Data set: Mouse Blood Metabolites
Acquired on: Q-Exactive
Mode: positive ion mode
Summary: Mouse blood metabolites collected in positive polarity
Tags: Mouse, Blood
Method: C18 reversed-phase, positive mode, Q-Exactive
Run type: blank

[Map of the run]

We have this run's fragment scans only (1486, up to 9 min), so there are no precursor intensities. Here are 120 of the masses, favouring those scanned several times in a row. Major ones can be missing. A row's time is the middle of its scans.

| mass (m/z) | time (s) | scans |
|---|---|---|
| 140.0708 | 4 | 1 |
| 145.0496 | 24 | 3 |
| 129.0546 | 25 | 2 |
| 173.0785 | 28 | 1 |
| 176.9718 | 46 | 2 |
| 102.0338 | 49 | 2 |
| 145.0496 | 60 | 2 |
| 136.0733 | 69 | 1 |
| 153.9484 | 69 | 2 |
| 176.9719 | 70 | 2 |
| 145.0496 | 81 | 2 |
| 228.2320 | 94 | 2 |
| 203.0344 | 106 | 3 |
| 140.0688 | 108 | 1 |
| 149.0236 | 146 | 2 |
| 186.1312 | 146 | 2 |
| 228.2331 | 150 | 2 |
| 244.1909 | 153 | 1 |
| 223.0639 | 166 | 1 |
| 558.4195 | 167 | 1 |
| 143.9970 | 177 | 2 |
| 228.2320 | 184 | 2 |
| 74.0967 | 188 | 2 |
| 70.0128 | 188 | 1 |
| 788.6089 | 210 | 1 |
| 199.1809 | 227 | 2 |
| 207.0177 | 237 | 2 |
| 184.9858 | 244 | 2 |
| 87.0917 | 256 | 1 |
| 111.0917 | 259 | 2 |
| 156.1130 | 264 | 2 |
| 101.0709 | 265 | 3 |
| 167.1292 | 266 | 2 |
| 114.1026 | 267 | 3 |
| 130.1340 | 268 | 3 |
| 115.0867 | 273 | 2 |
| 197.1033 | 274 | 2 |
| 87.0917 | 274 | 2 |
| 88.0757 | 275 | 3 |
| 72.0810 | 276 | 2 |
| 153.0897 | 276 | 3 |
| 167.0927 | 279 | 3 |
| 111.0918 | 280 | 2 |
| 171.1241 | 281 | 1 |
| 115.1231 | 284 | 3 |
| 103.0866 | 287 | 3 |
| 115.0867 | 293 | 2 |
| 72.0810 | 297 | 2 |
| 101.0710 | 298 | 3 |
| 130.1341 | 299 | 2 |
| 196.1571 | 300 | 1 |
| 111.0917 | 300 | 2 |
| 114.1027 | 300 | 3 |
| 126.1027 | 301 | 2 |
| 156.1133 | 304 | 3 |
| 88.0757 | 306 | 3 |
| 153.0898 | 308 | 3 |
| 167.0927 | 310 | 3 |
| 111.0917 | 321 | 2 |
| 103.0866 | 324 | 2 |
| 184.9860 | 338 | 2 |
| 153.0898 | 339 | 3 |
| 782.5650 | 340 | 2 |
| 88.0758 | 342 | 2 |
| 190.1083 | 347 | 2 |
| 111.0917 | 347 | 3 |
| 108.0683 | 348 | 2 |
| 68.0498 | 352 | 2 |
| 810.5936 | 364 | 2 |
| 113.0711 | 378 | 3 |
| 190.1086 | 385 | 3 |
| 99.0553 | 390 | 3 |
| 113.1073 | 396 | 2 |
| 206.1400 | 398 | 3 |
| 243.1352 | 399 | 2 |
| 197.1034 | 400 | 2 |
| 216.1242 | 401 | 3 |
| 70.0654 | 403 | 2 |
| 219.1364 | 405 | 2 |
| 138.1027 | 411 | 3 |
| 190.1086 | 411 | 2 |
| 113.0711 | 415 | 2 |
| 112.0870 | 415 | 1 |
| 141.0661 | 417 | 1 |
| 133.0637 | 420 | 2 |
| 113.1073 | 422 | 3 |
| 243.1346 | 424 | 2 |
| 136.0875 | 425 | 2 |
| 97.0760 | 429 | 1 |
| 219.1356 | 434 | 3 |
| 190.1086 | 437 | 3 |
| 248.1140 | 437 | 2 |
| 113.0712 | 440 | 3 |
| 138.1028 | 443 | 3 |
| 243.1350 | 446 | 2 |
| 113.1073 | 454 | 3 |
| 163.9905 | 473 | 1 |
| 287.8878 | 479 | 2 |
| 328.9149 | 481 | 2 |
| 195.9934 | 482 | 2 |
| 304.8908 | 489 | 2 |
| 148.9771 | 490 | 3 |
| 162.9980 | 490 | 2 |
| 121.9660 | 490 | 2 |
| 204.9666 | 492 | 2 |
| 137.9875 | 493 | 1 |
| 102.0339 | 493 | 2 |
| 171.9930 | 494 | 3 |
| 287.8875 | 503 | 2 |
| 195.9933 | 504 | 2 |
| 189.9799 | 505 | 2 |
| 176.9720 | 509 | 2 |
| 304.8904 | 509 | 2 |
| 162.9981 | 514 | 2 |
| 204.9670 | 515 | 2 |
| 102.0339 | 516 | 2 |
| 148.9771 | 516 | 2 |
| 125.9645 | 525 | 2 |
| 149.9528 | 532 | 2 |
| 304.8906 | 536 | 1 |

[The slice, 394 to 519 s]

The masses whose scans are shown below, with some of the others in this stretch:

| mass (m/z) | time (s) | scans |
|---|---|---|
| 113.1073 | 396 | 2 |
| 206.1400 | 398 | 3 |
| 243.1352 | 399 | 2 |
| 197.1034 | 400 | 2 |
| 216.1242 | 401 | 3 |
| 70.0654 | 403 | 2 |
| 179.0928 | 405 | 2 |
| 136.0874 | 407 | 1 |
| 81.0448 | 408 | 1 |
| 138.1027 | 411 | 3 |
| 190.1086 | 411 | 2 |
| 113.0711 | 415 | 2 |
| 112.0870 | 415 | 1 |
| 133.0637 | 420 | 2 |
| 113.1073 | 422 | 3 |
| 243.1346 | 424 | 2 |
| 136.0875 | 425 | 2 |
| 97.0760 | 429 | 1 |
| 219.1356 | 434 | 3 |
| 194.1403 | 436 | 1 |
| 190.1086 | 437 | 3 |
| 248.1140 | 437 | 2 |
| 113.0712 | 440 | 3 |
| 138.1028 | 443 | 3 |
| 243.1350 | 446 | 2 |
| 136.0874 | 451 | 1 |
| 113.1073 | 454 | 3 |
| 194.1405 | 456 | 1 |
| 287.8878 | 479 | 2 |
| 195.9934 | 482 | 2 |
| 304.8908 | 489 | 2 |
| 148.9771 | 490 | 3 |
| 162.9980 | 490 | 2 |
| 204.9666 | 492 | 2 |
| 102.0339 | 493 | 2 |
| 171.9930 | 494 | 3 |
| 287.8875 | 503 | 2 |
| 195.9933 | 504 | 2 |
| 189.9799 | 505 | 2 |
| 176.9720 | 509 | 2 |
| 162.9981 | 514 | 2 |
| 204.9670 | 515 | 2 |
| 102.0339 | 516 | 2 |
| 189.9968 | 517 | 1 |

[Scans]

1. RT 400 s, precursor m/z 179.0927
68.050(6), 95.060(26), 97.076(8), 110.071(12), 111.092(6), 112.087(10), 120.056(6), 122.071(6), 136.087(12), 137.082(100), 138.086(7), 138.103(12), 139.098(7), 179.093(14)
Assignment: Composition C8H11N4O+; not identified further.
Peaks: m/z 68.050 C4H6N+ | m/z 95.060 C5H7N2+ | m/z 97.076 C5H9N2+ | m/z 110.071 C5H8N3+ | m/z 111.092 C6H11N2+ | m/z 112.087 C5H10N3+ | m/z 120.056 C6H6N3+ | m/z 122.071 C6H8N3+ | m/z 136.087 C7H10N3+ | m/z 137.082 C6H9N4+ | m/z 179.093 C8H11N4O+ (precursor)

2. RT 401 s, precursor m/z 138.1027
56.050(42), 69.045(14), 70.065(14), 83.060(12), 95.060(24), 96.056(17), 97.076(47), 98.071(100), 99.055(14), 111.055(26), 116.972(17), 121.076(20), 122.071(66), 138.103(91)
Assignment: Composition C7H12N3+; not identified further.
Peaks: m/z 56.050 C3H6N+ | m/z 69.045 C3H5N2+ | m/z 70.065 C4H8N+ | m/z 83.060 C4H7N2+ | m/z 95.060 C5H7N2+ | m/z 96.056 C4H6N3+ | m/z 97.076 C5H9N2+ | m/z 98.071 C4H8N3+ | m/z 121.076 C7H9N2+ | m/z 122.071 C6H8N3+ | m/z 138.103 C7H12N3+ (precursor)

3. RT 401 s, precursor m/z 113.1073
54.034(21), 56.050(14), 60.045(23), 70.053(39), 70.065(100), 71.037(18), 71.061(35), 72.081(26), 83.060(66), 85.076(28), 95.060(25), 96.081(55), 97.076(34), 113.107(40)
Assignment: Composition C6H13N2+; not identified further.
Peaks: m/z 54.034 C3H4N+ | m/z 56.050 C3H6N+ | m/z 70.065 C4H8N+ | m/z 71.061 C3H7N2+ | m/z 72.081 C4H10N+ | m/z 83.060 C4H7N2+ | m/z 85.076 C4H9N2+ | m/z 96.081 C6H10N+ | m/z 97.076 C5H9N2+ | m/z 113.107 C6H13N2+ (precursor)

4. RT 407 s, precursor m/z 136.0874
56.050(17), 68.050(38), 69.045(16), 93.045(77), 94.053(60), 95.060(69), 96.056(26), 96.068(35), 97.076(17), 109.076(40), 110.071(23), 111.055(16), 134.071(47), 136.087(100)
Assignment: Composition C7H10N3+; not identified further.
Peaks: m/z 56.050 C3H6N+ | m/z 68.050 C4H6N+ | m/z 69.045 C3H5N2+ | m/z 93.045 C5H5N2+ | m/z 94.053 C5H6N2+• | m/z 95.060 C5H7N2+ | m/z 96.056 C4H6N3+ | m/z 97.076 C5H9N2+ | m/z 109.076 C6H9N2+ | m/z 110.071 C5H8N3+ | m/z 136.087 C7H10N3+ (precursor)

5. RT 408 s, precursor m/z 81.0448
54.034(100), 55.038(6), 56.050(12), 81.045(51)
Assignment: Ion C4H5N2+, likely [M+H]+ of C4H4N2; structure open.
Peaks: m/z 54.034 C3H4N+ | m/z 81.045 C4H5N2+ (precursor)
Chance of each structure for C4H4N2 [M+H]+: 0.22 Pyrazine, c1cnccn1 | 0.22 Pyrimidine, c1cncnc1 | 0.09 Pyridazine, c1ccnnc1 | 0.47 not listed

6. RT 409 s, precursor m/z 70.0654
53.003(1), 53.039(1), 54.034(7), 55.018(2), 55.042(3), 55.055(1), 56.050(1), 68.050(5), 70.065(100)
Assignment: Ion C4H8N+, likely [M+H]+ of C4H7N; structure open.
Peaks: m/z 53.039 C4H5+ | m/z 54.034 C3H4N+ | m/z 56.050 C3H6N+ | m/z 70.065 C4H8N+ (precursor)
Chance of each structure for C4H7N [M+H]+: 0.15 1-Pyrroline, C1=NCCC1 | 0.04 2-methylcyclopropan-1-imine, CC1CC1=N | 0.81 not listed

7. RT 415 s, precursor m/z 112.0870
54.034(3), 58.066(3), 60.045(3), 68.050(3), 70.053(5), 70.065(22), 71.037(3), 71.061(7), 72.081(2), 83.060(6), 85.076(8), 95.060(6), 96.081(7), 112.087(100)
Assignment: Composition C5H10N3+; not identified further.
Peaks: m/z 54.034 C3H4N+ | m/z 58.066 C3H8N+ | m/z 68.050 C4H6N+ | m/z 70.065 C4H8N+ | m/z 71.061 C3H7N2+ | m/z 72.081 C4H10N+ | m/z 83.060 C4H7N2+ | m/z 85.076 C4H9N2+ | m/z 95.060 C5H7N2+ | m/z 112.087 C5H10N3+ (precursor)

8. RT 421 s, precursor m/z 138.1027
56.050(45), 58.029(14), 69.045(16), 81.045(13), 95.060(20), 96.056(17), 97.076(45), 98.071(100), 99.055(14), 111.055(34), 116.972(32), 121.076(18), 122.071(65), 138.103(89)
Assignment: Composition C7H12N3+; not identified further.
Peaks: m/z 56.050 C3H6N+ | m/z 69.045 C3H5N2+ | m/z 81.045 C4H5N2+ | m/z 95.060 C5H7N2+ | m/z 96.056 C4H6N3+ | m/z 97.076 C5H9N2+ | m/z 98.071 C4H8N3+ | m/z 121.076 C7H9N2+ | m/z 122.071 C6H8N3+ | m/z 138.103 C7H12N3+ (precursor)

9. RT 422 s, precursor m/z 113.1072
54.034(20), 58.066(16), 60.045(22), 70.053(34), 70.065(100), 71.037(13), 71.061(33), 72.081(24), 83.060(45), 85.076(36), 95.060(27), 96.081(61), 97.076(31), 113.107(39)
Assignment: Ion C6H13N2+, likely [M+H]+ of C6H12N2; structure open.
Peaks: m/z 54.034 C3H4N+ | m/z 58.066 C3H8N+ | m/z 70.065 C4H8N+ | m/z 71.061 C3H7N2+ | m/z 72.081 C4H10N+ | m/z 83.060 C4H7N2+ | m/z 85.076 C4H9N2+ | m/z 96.081 C6H10N+ | m/z 97.076 C5H9N2+ | m/z 113.107 C6H13N2+ (precursor)

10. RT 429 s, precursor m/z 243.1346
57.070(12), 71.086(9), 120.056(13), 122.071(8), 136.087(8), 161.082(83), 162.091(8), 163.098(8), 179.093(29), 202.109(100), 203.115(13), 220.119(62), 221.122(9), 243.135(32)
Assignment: Composition C12H15N6+; not identified further. Another ion of the same compound would help confirm this.
Peaks: m/z 57.070 C4H9+ | m/z 71.086 C5H11+ | m/z 120.056 C6H6N3+ | m/z 122.071 C6H8N3+ | m/z 136.087 C7H10N3+ | m/z 161.082 C8H9N4+ | m/z 163.098 C8H11N4+ | m/z 202.109 C10H12N5+ | m/z 243.135 C12H15N6+ (precursor)

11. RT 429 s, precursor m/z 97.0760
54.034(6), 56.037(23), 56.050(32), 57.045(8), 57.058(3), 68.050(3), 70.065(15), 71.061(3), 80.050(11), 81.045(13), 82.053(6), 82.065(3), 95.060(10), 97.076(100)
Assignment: Composition C5H9N2+; not identified further.
Peaks: m/z 54.034 C3H4N+ | m/z 56.050 C3H6N+ | m/z 57.045 C2H5N2+ | m/z 68.050 C4H6N+ | m/z 70.065 C4H8N+ | m/z 71.061 C3H7N2+ | m/z 80.050 C5H6N+ | m/z 81.045 C4H5N2+ | m/z 97.076 C5H9N2+ (precursor)

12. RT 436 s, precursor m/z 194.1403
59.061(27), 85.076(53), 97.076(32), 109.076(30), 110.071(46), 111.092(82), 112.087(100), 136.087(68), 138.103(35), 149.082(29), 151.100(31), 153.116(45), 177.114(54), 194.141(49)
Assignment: Composition C9H16N5+; not identified further.
Peaks: m/z 59.061 C2H7N2+ | m/z 85.076 C4H9N2+ | m/z 97.076 C5H9N2+ | m/z 109.076 C6H9N2+ | m/z 110.071 C5H8N3+ | m/z 111.092 C6H11N2+ | m/z 112.087 C5H10N3+ | m/z 136.087 C7H10N3+ | m/z 138.103 C7H12N3+ | m/z 149.082 C7H9N4+ | m/z 194.141 C9H16N5+ (precursor)

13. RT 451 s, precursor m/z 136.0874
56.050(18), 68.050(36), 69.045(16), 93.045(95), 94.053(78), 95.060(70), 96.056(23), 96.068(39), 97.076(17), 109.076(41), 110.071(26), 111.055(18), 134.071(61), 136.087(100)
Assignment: Composition C7H10N3+; not identified further.
Peaks: m/z 56.050 C3H6N+ | m/z 68.050 C4H6N+ | m/z 69.045 C3H5N2+ | m/z 93.045 C5H5N2+ | m/z 94.053 C5H6N2+• | m/z 95.060 C5H7N2+ | m/z 97.076 C5H9N2+ | m/z 109.076 C6H9N2+ | m/z 110.071 C5H8N3+ | m/z 136.087 C7H10N3+ (precursor)

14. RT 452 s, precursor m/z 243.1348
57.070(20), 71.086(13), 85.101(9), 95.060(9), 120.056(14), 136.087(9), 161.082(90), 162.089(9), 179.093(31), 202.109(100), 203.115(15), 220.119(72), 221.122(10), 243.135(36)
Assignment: Composition C12H15N6+; not identified further. Another ion of the same compound would help confirm this.
Peaks: m/z 57.070 C4H9+ | m/z 71.086 C5H11+ | m/z 95.060 C5H7N2+ | m/z 120.056 C6H6N3+ | m/z 136.087 C7H10N3+ | m/z 161.082 C8H9N4+ | m/z 202.109 C10H12N5+ | m/z 243.135 C12H15N6+ (precursor)

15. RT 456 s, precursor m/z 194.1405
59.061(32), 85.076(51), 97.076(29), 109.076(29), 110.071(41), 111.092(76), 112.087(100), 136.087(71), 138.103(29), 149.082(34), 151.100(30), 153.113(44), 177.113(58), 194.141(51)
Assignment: Composition C9H16N5+; not identified further.
Peaks: m/z 59.061 C2H7N2+ | m/z 85.076 C4H9N2+ | m/z 97.076 C5H9N2+ | m/z 109.076 C6H9N2+ | m/z 110.071 C5H8N3+ | m/z 111.092 C6H11N2+ | m/z 112.087 C5H10N3+ | m/z 136.087 C7H10N3+ | m/z 138.103 C7H12N3+ | m/z 149.082 C7H9N4+ | m/z 153.113 C7H13N4+ | m/z 194.141 C9H16N5+ (precursor)

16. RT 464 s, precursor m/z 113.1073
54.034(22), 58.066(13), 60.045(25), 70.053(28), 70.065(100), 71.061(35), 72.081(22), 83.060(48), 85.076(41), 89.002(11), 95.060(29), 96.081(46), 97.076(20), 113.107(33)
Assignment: Ion C6H13N2+, likely [M+H]+ of C6H12N2; structure open.
Peaks: m/z 54.034 C3H4N+ | m/z 58.066 C3H8N+ | m/z 70.065 C4H8N+ | m/z 71.061 C3H7N2+ | m/z 72.081 C4H10N+ | m/z 83.060 C4H7N2+ | m/z 85.076 C4H9N2+ | m/z 96.081 C6H10N+ | m/z 97.076 C5H9N2+ | m/z 113.107 C6H13N2+ (precursor)
Chance of each structure for C6H14N2O [M+H-H2O]+: 0.14 N-acetylputrescine, CC(=O)NCCCCN | 0.86 not listed

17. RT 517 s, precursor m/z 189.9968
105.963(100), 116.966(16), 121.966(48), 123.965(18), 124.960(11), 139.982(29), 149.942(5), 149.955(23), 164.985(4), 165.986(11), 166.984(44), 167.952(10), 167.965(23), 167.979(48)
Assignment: Likely inorganic or metal-containing ion.

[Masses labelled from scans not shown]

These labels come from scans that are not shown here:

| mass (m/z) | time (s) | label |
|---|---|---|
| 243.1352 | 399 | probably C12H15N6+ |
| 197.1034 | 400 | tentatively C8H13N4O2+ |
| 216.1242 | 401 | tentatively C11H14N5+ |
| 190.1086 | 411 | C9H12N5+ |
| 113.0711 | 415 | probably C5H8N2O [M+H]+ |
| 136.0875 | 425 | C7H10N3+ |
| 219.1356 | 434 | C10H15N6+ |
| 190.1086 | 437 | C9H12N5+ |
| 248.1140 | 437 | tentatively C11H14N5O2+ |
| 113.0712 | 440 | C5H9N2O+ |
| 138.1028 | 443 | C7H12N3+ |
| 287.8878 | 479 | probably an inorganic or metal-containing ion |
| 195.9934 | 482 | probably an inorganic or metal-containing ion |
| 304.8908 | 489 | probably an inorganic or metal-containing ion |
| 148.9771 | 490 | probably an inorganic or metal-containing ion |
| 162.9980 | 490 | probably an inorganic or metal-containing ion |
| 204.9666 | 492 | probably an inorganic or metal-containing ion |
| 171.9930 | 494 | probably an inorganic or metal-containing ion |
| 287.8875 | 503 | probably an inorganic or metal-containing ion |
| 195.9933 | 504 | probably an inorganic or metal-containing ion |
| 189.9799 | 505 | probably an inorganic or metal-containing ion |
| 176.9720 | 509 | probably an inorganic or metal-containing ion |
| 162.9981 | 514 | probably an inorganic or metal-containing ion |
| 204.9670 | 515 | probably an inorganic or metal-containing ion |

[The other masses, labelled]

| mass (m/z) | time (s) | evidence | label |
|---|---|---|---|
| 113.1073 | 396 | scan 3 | C6H13N2+ |
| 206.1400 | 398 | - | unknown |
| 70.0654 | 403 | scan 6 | probably C4H7N [M+H]+ |
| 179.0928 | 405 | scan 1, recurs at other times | C8H11N4O+ (perhaps background, or a peak's tail) |
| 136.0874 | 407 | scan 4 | C7H10N3+ |
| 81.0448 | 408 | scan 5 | probably C4H4N2 [M+H]+ |
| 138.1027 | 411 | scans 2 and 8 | C7H12N3+ |
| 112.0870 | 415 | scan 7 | C5H10N3+ |
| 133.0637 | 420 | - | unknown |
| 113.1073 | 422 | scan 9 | probably C6H12N2 [M+H]+ |
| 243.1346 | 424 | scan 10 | probably C12H15N6+ |
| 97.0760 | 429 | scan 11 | C5H9N2+ |
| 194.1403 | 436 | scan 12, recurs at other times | C9H16N5+ (perhaps background, or a peak's tail) |
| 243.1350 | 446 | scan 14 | probably C12H15N6+ |
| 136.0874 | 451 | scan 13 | C7H10N3+ |
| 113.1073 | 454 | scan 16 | probably C6H12N2 [M+H]+ |
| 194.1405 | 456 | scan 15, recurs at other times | C9H16N5+ (perhaps background, or a peak's tail) |
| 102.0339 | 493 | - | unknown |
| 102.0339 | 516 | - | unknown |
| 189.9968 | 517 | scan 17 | probably an inorganic or metal-containing ion |